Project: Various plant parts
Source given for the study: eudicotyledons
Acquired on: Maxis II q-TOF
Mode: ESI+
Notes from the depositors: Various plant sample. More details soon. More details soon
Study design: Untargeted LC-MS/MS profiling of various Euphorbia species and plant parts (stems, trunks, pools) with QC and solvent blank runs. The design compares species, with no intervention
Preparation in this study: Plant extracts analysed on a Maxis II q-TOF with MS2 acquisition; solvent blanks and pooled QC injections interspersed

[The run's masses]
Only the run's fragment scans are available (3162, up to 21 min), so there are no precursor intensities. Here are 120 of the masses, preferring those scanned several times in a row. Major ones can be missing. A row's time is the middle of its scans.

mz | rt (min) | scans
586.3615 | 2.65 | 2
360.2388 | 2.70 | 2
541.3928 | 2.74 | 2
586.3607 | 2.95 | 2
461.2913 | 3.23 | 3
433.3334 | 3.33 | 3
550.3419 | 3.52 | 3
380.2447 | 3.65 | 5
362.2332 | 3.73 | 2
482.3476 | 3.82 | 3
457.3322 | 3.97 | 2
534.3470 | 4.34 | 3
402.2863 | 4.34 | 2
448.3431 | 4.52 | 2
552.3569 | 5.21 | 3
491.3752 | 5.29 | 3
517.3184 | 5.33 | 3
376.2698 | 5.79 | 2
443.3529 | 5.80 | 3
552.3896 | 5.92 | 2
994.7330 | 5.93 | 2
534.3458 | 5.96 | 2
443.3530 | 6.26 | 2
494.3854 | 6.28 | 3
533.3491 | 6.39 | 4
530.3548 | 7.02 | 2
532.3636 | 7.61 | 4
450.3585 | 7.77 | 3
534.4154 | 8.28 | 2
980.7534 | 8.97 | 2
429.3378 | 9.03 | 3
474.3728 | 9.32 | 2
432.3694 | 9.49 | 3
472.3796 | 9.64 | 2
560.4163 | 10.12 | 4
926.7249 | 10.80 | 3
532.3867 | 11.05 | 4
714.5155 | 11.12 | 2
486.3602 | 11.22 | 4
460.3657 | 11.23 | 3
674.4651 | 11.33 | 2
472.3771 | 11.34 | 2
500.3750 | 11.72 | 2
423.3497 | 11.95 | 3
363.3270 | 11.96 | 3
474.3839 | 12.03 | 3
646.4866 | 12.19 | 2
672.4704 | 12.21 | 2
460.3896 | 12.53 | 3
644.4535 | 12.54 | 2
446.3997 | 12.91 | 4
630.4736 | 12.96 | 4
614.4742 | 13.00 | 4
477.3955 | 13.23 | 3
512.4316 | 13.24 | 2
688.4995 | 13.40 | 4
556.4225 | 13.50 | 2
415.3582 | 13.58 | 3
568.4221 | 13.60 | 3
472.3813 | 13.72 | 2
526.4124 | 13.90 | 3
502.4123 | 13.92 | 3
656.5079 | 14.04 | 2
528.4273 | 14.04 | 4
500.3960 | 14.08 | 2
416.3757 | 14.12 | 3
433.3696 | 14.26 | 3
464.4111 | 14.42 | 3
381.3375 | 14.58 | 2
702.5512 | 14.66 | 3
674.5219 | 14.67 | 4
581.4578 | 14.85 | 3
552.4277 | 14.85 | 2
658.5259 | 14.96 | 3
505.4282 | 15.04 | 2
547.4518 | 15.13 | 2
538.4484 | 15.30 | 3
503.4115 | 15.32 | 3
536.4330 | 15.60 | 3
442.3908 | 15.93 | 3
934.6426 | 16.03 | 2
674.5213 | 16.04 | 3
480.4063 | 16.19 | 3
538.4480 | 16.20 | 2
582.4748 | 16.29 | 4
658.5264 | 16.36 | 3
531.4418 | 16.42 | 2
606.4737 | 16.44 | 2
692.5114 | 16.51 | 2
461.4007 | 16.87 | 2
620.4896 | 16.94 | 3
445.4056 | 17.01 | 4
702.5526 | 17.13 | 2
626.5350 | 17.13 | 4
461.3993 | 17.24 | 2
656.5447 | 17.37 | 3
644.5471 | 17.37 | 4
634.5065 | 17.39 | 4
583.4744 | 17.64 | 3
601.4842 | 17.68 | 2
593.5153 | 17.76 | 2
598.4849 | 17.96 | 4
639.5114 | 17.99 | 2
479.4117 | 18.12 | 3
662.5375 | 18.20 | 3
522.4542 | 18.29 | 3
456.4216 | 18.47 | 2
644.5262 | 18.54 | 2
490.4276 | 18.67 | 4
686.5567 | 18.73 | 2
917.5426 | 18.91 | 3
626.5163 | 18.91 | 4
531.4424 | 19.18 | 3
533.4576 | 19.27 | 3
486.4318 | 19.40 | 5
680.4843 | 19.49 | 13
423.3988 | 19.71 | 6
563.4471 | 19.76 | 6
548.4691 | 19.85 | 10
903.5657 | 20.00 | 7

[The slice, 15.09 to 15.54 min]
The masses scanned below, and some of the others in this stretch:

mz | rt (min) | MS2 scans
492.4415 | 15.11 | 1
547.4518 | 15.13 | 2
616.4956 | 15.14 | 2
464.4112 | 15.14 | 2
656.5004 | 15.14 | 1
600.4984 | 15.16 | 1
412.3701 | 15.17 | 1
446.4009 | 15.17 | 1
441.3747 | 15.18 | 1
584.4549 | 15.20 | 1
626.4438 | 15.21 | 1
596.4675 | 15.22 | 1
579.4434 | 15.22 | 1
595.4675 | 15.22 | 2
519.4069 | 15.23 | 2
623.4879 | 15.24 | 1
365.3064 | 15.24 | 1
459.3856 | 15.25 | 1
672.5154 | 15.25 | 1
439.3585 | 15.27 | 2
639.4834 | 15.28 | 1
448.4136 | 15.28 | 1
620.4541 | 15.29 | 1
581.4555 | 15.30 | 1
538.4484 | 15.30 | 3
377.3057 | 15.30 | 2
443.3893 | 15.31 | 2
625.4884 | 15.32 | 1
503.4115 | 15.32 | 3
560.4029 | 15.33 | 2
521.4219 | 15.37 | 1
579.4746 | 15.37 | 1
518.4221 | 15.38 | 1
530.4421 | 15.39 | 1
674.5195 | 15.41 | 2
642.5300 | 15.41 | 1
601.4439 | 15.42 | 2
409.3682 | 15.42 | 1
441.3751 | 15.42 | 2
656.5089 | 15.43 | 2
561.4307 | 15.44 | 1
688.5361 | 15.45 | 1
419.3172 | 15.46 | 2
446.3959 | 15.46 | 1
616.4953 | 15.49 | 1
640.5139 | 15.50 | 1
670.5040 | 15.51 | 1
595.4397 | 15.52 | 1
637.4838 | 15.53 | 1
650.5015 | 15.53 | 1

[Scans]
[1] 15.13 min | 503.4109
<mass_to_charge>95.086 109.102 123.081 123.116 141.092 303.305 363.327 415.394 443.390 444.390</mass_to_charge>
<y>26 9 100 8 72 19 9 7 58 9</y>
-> Ion formula C32H55O4+; adduct and structure open. Estimated probability 0.96.
Peak formulas, by exact mass:
95.086 C7H11+
109.102 C8H13+
123.081 C8H11O+
141.092 C8H13O2+
303.305 C22H39+
363.327 C24H43O2+ (loss of C8H12O2)
415.394 C29H51O+ (loss of C3H4O3)
443.390 C30H51O2+ (loss of C2H4O2)

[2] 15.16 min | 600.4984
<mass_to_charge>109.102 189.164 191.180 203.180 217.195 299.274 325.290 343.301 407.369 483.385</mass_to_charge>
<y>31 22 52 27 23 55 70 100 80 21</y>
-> Tentative composition C38H66NO4+. Estimated probability 0.78.
Peak formulas, by exact mass:
109.102 C8H13+
189.164 C14H21+
191.180 C14H23+
203.180 C15H23+
217.195 C16H25+
299.274 C22H35+
325.290 C24H37+
343.301 C24H39O+
407.369 C30H47+ (loss of C8H19NO4)
483.385 C32H51O3+ (loss of C6H15NO)
Structure candidates for C38H62O4 [M+NH4]+, most likely first:
CCCC(=O)OC1CCC2(C)C(CCC3(C)C2CCC2C4C(C(C)C)CCC4(C(=O)CCC(C)=O)CCC23C)C1(C)C 0.04
C=C(C)C1CCC2(CC)CCC3(C)C(CCC4C5(C)CCC(OC(=O)CC(C)(C)CC(=O)O)C(C)(C)C5CCC43C)C12 0.04
C=C(C)C1CCC2(COC(=O)CCC)CCC3(C)C(CCC4C5(C)CCC(OC(=O)CCC)C(C)(C)C5CCC43C)C12 0.03
CC(=O)OCC(CCC(C)C1CCC2(C)C1CCC1(C)C2C=CC2C3(C)CCC(C)C(C)(C)C3CCC21C)OC(C)=O 0.03
not listed 0.86

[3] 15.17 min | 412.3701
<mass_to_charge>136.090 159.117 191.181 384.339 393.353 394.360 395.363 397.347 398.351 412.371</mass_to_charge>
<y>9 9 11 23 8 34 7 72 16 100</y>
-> Neutral losses: H2O to 394.360, C2H4 to 384.339. No confident formula. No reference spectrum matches.

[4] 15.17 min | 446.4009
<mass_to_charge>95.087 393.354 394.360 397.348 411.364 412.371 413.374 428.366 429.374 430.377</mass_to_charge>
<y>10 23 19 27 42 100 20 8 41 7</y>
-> Ion formula C29H52NO2+; adduct and structure open. Estimated probability 0.98.
Peak formulas, by exact mass:
95.087 C7H11+
393.354 C29H45+ (loss of 2 H2O + NH3)
394.360 C29H46+•
397.348 C28H45O+
411.364 C29H47O+ (loss of H2O + NH3)
412.371 C29H48O+•
429.374 C29H49O2+ (loss of NH3)

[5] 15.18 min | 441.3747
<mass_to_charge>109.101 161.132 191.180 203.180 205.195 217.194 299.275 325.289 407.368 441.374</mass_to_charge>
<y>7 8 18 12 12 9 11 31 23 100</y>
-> Ion formula C30H49O2+; adduct and structure open. Estimated probability 1.00.
Peak formulas, by exact mass:
109.101 C8H13+
191.180 C14H23+
203.180 C15H23+
205.195 C15H25+
299.275 C22H35+ (loss of C8H14O2)
325.289 C24H37+ (loss of C6H12O2)
441.374 C30H49O2+ (precursor)

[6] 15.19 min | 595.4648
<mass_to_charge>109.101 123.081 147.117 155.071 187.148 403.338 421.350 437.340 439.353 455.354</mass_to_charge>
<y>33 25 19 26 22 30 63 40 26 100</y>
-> Fragments with one fitting formula: 155.071 C8H11O3+, 109.101 C8H13+. No confident formula. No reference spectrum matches.

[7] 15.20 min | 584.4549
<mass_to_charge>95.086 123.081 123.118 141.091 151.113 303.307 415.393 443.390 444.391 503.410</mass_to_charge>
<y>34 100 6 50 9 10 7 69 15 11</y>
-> Fragments with one fitting formula: 151.113 C10H15O+, 95.086 C7H11+. No confident formula. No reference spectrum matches.

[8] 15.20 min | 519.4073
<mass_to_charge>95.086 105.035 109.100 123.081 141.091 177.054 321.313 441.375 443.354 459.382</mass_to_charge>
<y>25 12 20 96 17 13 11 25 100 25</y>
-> Tentative composition C32H55O5+. Estimated probability 0.58.
Peak formulas, by exact mass:
95.086 C7H11+
105.035 C7H5O+
123.081 C8H11O+
141.091 C8H13O2+
441.375 C30H49O2+ (loss of C2H6O3)
443.354 C29H47O3+ (loss of C3H8O2)
459.382 C30H51O3+ (loss of C2H4O2)

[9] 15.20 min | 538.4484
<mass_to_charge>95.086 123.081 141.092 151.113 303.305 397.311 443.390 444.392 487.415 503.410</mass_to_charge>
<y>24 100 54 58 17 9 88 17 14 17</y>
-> Likely formula C32H56O5 ([M+NH4]+, ion C32H60NO5+). Estimated probability 0.99.
Peak formulas, by exact mass:
95.086 C7H11+
123.081 C8H11O+
141.092 C8H13O2+
151.113 C10H15O+
303.305 C22H39+
443.390 C30H51O2+
503.410 C32H55O4+ (loss of H2O + NH3)

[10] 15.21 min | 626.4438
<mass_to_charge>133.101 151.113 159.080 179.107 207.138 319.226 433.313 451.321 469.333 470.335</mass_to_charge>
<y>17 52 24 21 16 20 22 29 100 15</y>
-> Formula candidates: C38H60NO6+ 0.69. Under C38H60NO6+: fragment formulas: 469.333 C30H45O4+, 451.321 C30H43O3+, 433.313 C30H41O2+, 319.226 C20H31O3+, 207.138 C13H19O2+, 179.107 C11H15O2+, 159.080 C11H11O+, 151.113 C10H15O+. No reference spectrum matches.

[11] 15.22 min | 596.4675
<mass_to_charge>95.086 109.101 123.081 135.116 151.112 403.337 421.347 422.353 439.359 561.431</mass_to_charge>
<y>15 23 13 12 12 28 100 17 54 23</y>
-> Tentative composition C38H62NO4+. Another ion of the same compound would help confirm this. Estimated probability 0.68.
Peak formulas, by exact mass:
95.086 C7H11+
109.101 C8H13+
123.081 C8H11O+
151.112 C10H15O+
403.337 C30H43+ (loss of C8H19NO4)
421.347 C30H45O+ (loss of C8H17NO3)
439.359 C30H47O2+ (loss of C8H15NO2)
561.431 C38H57O3+ (loss of H2O + NH3)

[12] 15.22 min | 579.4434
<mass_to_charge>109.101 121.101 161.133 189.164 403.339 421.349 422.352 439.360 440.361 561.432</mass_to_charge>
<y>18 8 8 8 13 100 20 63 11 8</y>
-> Tentative composition C38H59O4+. Estimated probability 0.72.
Peak formulas, by exact mass:
109.101 C8H13+
189.164 C14H21+
403.339 C30H43+ (loss of C8H16O4)
421.349 C30H45O+ (loss of C8H14O3)
439.360 C30H47O2+ (loss of C8H12O2)
561.432 C38H57O3+ (loss of H2O)

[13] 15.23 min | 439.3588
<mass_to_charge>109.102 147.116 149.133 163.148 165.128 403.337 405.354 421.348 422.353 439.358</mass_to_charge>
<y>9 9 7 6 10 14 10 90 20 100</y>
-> Ion formula C30H47O2+; adduct and structure open. Estimated probability 0.98.
Peak formulas, by exact mass:
109.102 C8H13+
165.128 C11H17O+
403.337 C30H43+ (loss of 2 H2O)
421.348 C30H45O+ (loss of H2O)
439.358 C30H47O2+ (precursor)

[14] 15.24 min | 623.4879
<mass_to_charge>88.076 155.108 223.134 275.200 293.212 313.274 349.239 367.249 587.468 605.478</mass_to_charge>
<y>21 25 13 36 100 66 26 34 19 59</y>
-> Tentative composition C37H67O7+. Estimated probability 0.81. Likely class: Fatty Acyls.
Peak formulas, by exact mass:
155.108 C9H15O2+
223.134 C13H19O3+
275.200 C18H27O2+
293.212 C18H29O3+
313.274 C19H37O3+
349.239 C21H33O4+
367.249 C21H35O5+
587.468 C37H63O5+ (loss of 2 H2O)
605.478 C37H65O6+ (loss of H2O)
Structure candidates for C37H66O7 [M+H]+, most likely first:
Bullatacinone, CCCCCCCCCCC(O)C1CCC(C2CCC(C(O)CCCCCCCCCCC3CC(CC(C)=O)C(=O)O3)O2)O1 0.06
Squamostatin-D, CCCCCCCCCCC(O)C1CCC(C(O)CCC(O)C2CCC(CCCCCCCCCC3=CC(C)OC3=O)O2)O1 0.06
not listed 0.88

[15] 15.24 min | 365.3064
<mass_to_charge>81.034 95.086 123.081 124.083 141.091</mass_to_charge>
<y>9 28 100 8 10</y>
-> Formula candidates: C23H41O3+ 0.90. Under C23H41O3+: fragment formulas: 141.091 C8H13O2+, 123.081 C8H11O+, 95.086 C7H11+, 81.034 C5H5O+. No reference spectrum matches.

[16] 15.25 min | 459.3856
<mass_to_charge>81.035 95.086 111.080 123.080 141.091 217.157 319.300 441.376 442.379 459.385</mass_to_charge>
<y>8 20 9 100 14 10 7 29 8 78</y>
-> Ion formula C30H51O3+; adduct and structure open. Estimated probability 1.00.
Peak formulas, by exact mass:
81.035 C5H5O+
95.086 C7H11+
111.080 C7H11O+
123.080 C8H11O+
141.091 C8H13O2+
319.300 C22H39O+ (loss of C8H12O2)
441.376 C30H49O2+ (loss of H2O)
459.385 C30H51O3+ (precursor)

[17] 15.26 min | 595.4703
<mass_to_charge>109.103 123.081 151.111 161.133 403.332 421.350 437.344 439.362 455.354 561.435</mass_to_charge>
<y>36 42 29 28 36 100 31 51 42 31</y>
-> No confident formula. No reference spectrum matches.

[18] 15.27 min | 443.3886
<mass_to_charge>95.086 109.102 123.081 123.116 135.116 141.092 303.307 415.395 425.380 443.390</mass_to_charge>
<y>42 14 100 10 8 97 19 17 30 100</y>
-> Ion formula C30H51O2+; adduct and structure open. Estimated probability 0.99.
Peak formulas, by exact mass:
95.086 C7H11+
109.102 C8H13+
123.081 C8H11O+
141.092 C8H13O2+
303.307 C22H39+ (loss of C8H12O2)
415.395 C29H51O+ (loss of CO)
425.380 C30H49O+ (loss of H2O)
443.390 C30H51O2+ (precursor)

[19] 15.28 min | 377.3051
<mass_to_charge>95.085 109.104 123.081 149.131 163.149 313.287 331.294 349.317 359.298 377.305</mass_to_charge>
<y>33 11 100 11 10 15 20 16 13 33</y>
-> Ion formula C24H41O3+; adduct and structure open. Estimated probability 0.97.
Peak formulas, by exact mass:
95.085 C7H11+
123.081 C8H11O+
359.298 C24H39O2+ (loss of H2O)
377.305 C24H41O3+ (precursor)

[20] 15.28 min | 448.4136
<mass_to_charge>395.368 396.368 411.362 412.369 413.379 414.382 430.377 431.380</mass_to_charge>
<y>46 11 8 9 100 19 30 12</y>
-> Likely formula C29H50O2 ([M+NH4]+, ion C29H54NO2+). Estimated probability 0.96.
Peak formulas, by exact mass:
395.368 C29H47+ (loss of 2 H2O + NH3)
413.379 C29H49O+ (loss of H2O + NH3)

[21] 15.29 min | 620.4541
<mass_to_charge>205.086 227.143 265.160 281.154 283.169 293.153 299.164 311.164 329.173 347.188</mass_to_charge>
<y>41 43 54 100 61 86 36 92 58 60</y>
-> Tentative composition C36H62NO7+. Estimated probability 0.54.
Peak formulas, by exact mass:
205.086 C12H13O3+
227.143 C16H19O+
265.160 C19H21O+
281.154 C19H21O2+
283.169 C19H23O2+
293.153 C20H21O2+
299.164 C19H23O3+
311.164 C20H23O3+
347.188 C20H27O5+
Structure candidates for C36H58O7 [M+NH4]+, most likely first:
C=C1C(=O)C23C(OC(=O)CCCCCCCCCCCCCCC)C1CCC2C12COC3(O)C(O)C1C(C)(C)CCC2O 0.19
not listed 0.81

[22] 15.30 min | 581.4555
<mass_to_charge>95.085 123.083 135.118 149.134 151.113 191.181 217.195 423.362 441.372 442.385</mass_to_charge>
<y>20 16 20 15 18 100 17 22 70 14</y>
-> Ion formula C38H61O4+; adduct and structure open. Estimated probability 0.97. Likely class: Prenol lipids.
Peak formulas, by exact mass:
95.085 C7H11+
151.113 C10H15O+
191.181 C14H23+
217.195 C16H25+
423.362 C30H47O+ (loss of C8H14O3)
441.372 C30H49O2+ (loss of C8H12O2)
442.385 C30H50O2+•

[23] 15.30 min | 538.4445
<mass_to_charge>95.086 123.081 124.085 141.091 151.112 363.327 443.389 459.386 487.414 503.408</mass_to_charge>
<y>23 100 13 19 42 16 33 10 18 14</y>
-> Likely formula C32H56O5 ([M+NH4]+, ion C32H60NO5+). Estimated probability 0.97.
Peak formulas, by exact mass:
95.086 C7H11+
123.081 C8H11O+
141.091 C8H13O2+
151.112 C10H15O+
363.327 C24H43O2+ (loss of C8H17NO3)
443.389 C30H51O2+
459.386 C30H51O3+
503.408 C32H55O4+ (loss of H2O + NH3)

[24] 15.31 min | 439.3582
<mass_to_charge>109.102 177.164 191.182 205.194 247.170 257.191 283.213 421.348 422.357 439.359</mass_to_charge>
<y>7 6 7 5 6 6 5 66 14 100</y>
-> Ion formula C30H47O2+; adduct and structure open. Estimated probability 1.00. Likely class: Prenol lipids.
Peak formulas, by exact mass:
109.102 C8H13+
177.164 C13H21+
247.170 C16H23O2+ (loss of C14H24)
257.191 C18H25O+ (loss of C12H22O)
421.348 C30H45O+ (loss of H2O)
422.357 C30H46O+•
439.359 C30H47O2+ (precursor)

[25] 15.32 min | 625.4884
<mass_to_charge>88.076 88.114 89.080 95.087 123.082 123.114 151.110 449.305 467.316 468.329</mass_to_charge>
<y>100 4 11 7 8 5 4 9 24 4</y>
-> Fragments with one fitting formula: 123.082 C8H11O+, 95.087 C7H11+, 88.076 C4H10NO+. No confident formula. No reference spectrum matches.

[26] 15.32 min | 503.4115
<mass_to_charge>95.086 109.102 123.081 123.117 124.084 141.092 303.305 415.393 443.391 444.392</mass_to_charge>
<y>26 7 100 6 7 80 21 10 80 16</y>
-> Comes out with scan 9, and the two masses fit one molecule, C32H56O5, as [M+NH4]+ there and [M+H-H2O]+ here. That would make the ion C32H55O4+.
Peak formulas, by exact mass:
95.086 C7H11+
109.102 C8H13+
123.081 C8H11O+
141.092 C8H13O2+
303.305 C22H39+
415.393 C29H51O+ (loss of C3H4O3)
443.391 C30H51O2+ (loss of C2H4O2)

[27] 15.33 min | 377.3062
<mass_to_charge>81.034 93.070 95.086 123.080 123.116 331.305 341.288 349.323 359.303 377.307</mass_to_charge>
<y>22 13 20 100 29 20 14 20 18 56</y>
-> Ion formula C24H41O3+; adduct and structure open. A better scan would help confirm this. Estimated probability 0.95.
Peak formulas, by exact mass:
81.034 C5H5O+
93.070 C7H9+
95.086 C7H11+
123.080 C8H11O+
377.307 C24H41O3+ (precursor)

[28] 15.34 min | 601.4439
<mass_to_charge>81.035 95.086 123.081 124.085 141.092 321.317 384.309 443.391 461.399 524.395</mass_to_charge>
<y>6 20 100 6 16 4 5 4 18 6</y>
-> Fragments with one fitting formula: 141.092 C8H13O2+, 95.086 C7H11+, 81.035 C5H5O+. Formula candidates: C32H61N2O8+ 0.48. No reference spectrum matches.

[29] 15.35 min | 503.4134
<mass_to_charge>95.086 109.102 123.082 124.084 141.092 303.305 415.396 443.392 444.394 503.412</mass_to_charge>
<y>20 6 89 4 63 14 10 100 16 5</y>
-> Elutes with scan 9, and the two masses fit one molecule, C32H56O5, as [M+NH4]+ there and [M+H-H2O]+ here. So this ion is probably C32H55O4+.
Peak formulas, by exact mass:
95.086 C7H11+
109.102 C8H13+
123.082 C8H11O+
141.092 C8H13O2+
303.305 C22H39+
415.396 C29H51O+ (loss of C3H4O3)
443.392 C30H51O2+ (loss of C2H4O2)
503.412 C32H55O4+ (precursor)

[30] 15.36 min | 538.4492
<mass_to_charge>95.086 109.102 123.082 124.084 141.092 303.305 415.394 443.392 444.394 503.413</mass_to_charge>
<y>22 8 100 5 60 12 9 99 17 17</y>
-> Likely formula C32H56O5 ([M+NH4]+, ion C32H60NO5+). Estimated probability 0.98.
Peak formulas, by exact mass:
95.086 C7H11+
109.102 C8H13+
123.082 C8H11O+
141.092 C8H13O2+
303.305 C22H39+
415.394 C29H51O+ (loss of C3H9NO4)
443.392 C30H51O2+
503.413 C32H55O4+ (loss of H2O + NH3)

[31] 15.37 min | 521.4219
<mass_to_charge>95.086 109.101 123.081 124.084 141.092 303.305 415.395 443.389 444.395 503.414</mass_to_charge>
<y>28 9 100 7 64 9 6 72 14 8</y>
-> Appears at about the same time as scan 9, and together they fit one molecule, C32H56O5, as [M+NH4]+ there and [M+H]+ here. The ion is then C32H57O5+.
Peak formulas, by exact mass:
95.086 C7H11+
109.101 C8H13+
123.081 C8H11O+
141.092 C8H13O2+
303.305 C22H39+
415.395 C29H51O+ (loss of C3H6O4)
443.389 C30H51O2+ (loss of C2H6O3)
503.414 C32H55O4+ (loss of H2O)

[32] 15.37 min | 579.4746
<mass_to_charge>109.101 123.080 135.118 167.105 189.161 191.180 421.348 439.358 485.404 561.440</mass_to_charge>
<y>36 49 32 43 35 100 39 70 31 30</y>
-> Ion formula C34H63N2O5+; adduct and structure open. Another ion of the same compound would help confirm this. Estimated probability 0.96.
Peak formulas, by exact mass:
109.101 C8H13+
189.161 C9H21N2O2+
191.180 C14H23+
561.440 C34H59NO5+•

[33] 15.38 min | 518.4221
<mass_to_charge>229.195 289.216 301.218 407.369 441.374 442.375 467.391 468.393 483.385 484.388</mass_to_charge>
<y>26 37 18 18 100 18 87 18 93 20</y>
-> Likely formula C32H52O4 ([M+NH4]+, ion C32H56NO4+). Estimated probability 0.90.
Peak formulas, by exact mass:
229.195 C17H25+
289.216 C19H29O2+
301.218 C20H29O2+
407.369 C30H47+
441.374 C30H49O2+ (loss of C2H7NO2)
483.385 C32H51O3+ (loss of H2O + NH3)

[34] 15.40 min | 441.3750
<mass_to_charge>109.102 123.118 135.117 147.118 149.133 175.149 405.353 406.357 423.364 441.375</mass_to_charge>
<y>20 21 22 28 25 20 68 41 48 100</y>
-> Likely formula C30H48O2 ([M+H]+, ion C30H49O2+). Estimated probability 0.83.
Peak formulas, by exact mass:
109.102 C8H13+
405.353 C30H45+ (loss of 2 H2O)
423.364 C30H47O+ (loss of H2O)
441.375 C30H49O2+ (precursor)

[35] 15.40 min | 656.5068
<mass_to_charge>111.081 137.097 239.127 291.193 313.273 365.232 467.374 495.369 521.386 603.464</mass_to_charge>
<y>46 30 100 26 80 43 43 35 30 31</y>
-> Likely formula C37H66O8 ([M+NH4]+, ion C37H70NO8+). Estimated probability 0.74.
Peak formulas, by exact mass:
111.081 C7H11O+
137.097 C9H13O+
239.127 C13H19O4+
313.273 C19H37O3+
467.374 C28H51O5+ (loss of C9H19NO3)
495.369 C29H51O6+ (loss of C8H19NO2)
603.464 C37H63O6+ (loss of 2 H2O + NH3)
Structure candidates for C37H66O8 [M+NH4]+, most likely first:
CCCCCCCCCCCCCCCC(=O)OCC(O)COC(=O)CC=CCC1C(O)CC(O)C1C=CC(O)CCCCC 0.12
not listed 0.88

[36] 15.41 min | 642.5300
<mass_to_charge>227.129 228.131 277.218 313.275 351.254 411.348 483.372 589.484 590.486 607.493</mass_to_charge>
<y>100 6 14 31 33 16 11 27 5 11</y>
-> Tentative composition C37H72NO7+.
Peak formulas, by exact mass:
227.129 C12H19O4+
277.218 C18H29O2+
313.275 C19H37O3+
351.254 C21H35O4+
411.348 C25H47O4+
483.372 C28H51O6+ (loss of C9H21NO)
589.484 C37H65O5+ (loss of 2 H2O + NH3)
607.493 C37H67O6+ (loss of H2O + NH3)

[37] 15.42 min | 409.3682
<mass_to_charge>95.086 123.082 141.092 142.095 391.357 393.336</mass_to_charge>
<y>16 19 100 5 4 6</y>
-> Tentative composition C26H49O3+. Estimated probability 0.80. Likely class: Fatty Acyls.
Peak formulas, by exact mass:
95.086 C7H11+
123.082 C8H11O+
141.092 C8H13O2+
391.357 C26H47O2+ (loss of H2O)
393.336 C25H45O3+ (loss of CH4)

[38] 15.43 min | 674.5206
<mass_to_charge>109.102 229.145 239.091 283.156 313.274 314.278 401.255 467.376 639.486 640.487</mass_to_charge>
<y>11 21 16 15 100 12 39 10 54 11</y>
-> Tentative composition C37H72NO9+. Estimated probability 0.52.
Peak formulas, by exact mass:
109.102 C8H13+
229.145 C12H21O4+
239.091 C12H15O5+
283.156 C15H23O5+
313.274 C19H37O3+
401.255 C21H37O7+
467.376 C28H51O5+
639.486 C37H67O8+ (loss of H2O + NH3)

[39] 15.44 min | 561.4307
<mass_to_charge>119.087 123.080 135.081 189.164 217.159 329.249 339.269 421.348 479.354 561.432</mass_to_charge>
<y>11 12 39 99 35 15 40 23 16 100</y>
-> Fragments with one fitting formula: 119.087 C9H11+. Formula candidates: C33H57N2O5+ 0.34. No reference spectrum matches.

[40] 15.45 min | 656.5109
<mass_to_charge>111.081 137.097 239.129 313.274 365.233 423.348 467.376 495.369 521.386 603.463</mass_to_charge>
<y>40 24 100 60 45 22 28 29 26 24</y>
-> Likely formula C37H66O8 ([M+NH4]+, ion C37H70NO8+). Estimated probability 0.74.
Peak formulas, by exact mass:
111.081 C7H11O+
137.097 C9H13O+
239.129 C13H19O4+
313.274 C19H37O3+
423.348 C26H47O4+
467.376 C28H51O5+ (loss of C9H19NO3)
495.369 C29H51O6+ (loss of C8H19NO2)
603.463 C37H63O6+ (loss of 2 H2O + NH3)
Structure candidates for C37H66O8 [M+NH4]+, most likely first:
CCCCCCCCCCCCCCCC(=O)OCC(O)COC(=O)CC=CCC1C(O)CC(O)C1C=CC(O)CCCCC 0.12
not listed 0.88

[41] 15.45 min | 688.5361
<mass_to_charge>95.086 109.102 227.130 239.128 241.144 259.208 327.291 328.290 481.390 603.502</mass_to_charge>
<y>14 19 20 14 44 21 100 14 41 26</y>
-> Formula candidates: C38H74NO9+ 0.60. If right, neutral C38H73NO9, [M+H]+. Under C38H74NO9+: fragment formulas: 481.390 C29H53O5+, 327.291 C20H39O3+, 259.208 C18H27O+, 241.144 C13H21O4+, 239.128 C13H19O4+, 227.130 C12H19O4+, 109.102 C8H13+, 95.086 C7H11+. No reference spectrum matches.

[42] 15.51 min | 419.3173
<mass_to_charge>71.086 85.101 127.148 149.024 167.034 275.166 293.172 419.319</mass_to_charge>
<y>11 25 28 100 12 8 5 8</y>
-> [M+H]+ of C26H42O4; a weak lead is Diisononyl phthalate, CC(C)CCCCCCOC(=O)c1ccccc1C(=O)OCCCCCCC(C)C or something close to it. Estimated probability 0.55. Likely class: Benzene and substituted derivatives.
Peak formulas, by exact mass:
71.086 C5H11+
85.101 C6H13+
127.148 C9H19+
149.024 C8H5O3+
167.034 C8H7O4+
275.166 C17H23O3+ (loss of C9H20O)
419.319 C26H43O4+ (precursor)

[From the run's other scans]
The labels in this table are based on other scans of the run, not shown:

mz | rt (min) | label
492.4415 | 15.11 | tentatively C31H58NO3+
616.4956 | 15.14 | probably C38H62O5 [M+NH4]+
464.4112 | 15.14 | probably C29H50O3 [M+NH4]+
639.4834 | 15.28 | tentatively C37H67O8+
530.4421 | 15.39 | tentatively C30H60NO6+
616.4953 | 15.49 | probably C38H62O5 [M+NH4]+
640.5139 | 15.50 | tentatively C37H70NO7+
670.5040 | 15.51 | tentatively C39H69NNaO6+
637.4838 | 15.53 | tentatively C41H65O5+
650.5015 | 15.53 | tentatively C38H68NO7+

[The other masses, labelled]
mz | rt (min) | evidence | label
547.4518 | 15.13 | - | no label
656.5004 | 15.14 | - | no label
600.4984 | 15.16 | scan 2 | tentatively C38H66NO4+
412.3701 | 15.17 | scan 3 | no label
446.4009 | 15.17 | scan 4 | C29H52NO2+
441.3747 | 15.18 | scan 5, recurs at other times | C30H49O2+ (perhaps background, or a peak's tail)
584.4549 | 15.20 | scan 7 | no label
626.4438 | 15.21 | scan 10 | no label
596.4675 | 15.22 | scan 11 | tentatively C38H62NO4+
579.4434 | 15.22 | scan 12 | tentatively C38H59O4+
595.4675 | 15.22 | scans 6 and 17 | no label
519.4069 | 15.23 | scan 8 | tentatively C32H55O5+
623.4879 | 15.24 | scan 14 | tentatively C37H67O7+
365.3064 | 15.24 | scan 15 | no label
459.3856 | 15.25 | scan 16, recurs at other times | C30H51O3+ (perhaps background, or a peak's tail)
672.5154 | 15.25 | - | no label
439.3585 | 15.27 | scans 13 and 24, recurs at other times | C30H47O2+ (perhaps background, or a peak's tail)
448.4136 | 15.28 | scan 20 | probably C29H50O2 [M+NH4]+
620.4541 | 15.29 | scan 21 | tentatively C36H62NO7+
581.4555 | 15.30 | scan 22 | C38H61O4+
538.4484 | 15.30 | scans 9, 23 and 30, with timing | probably [M+NH4]+ of the molecule that gives 521.4219 (C32H56O5)
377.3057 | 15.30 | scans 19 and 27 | C24H41O3+
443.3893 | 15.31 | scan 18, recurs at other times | C30H51O2+ (perhaps background, or a peak's tail)
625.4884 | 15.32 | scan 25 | no label
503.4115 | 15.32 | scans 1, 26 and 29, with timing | probably [M+H-H2O]+ of the molecule that gives 521.4219 (C32H56O5)
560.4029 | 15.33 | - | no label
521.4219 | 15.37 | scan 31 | probably C32H56O5 [M+H]+
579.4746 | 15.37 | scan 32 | probably C34H63N2O5+
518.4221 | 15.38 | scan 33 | probably C32H52O4 [M+NH4]+
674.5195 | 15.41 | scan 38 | tentatively C37H72NO9+
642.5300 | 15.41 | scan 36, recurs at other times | tentatively C37H72NO7+ (perhaps background, or a peak's tail)
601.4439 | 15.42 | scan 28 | no label
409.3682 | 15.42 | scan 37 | tentatively C26H49O3+
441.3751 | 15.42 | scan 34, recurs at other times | probably C30H48O2 [M+H]+ (perhaps background, or a peak's tail)
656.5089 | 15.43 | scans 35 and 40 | probably C37H66O8 [M+NH4]+
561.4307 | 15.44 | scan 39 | no label
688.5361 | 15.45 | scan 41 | no label
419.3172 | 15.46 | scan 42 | tentatively Diisononyl phthalate or an isomer, C26H42O4 [M+H]+, usually a lab contaminant
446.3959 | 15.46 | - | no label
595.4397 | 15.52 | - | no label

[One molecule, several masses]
- At 15.37 min, 3 masses probably come from one molecule, C32H56O5: 521.4219 [M+H]+, 538.4484 [M+NH4]+ and 503.4115 [M+H-H2O]+.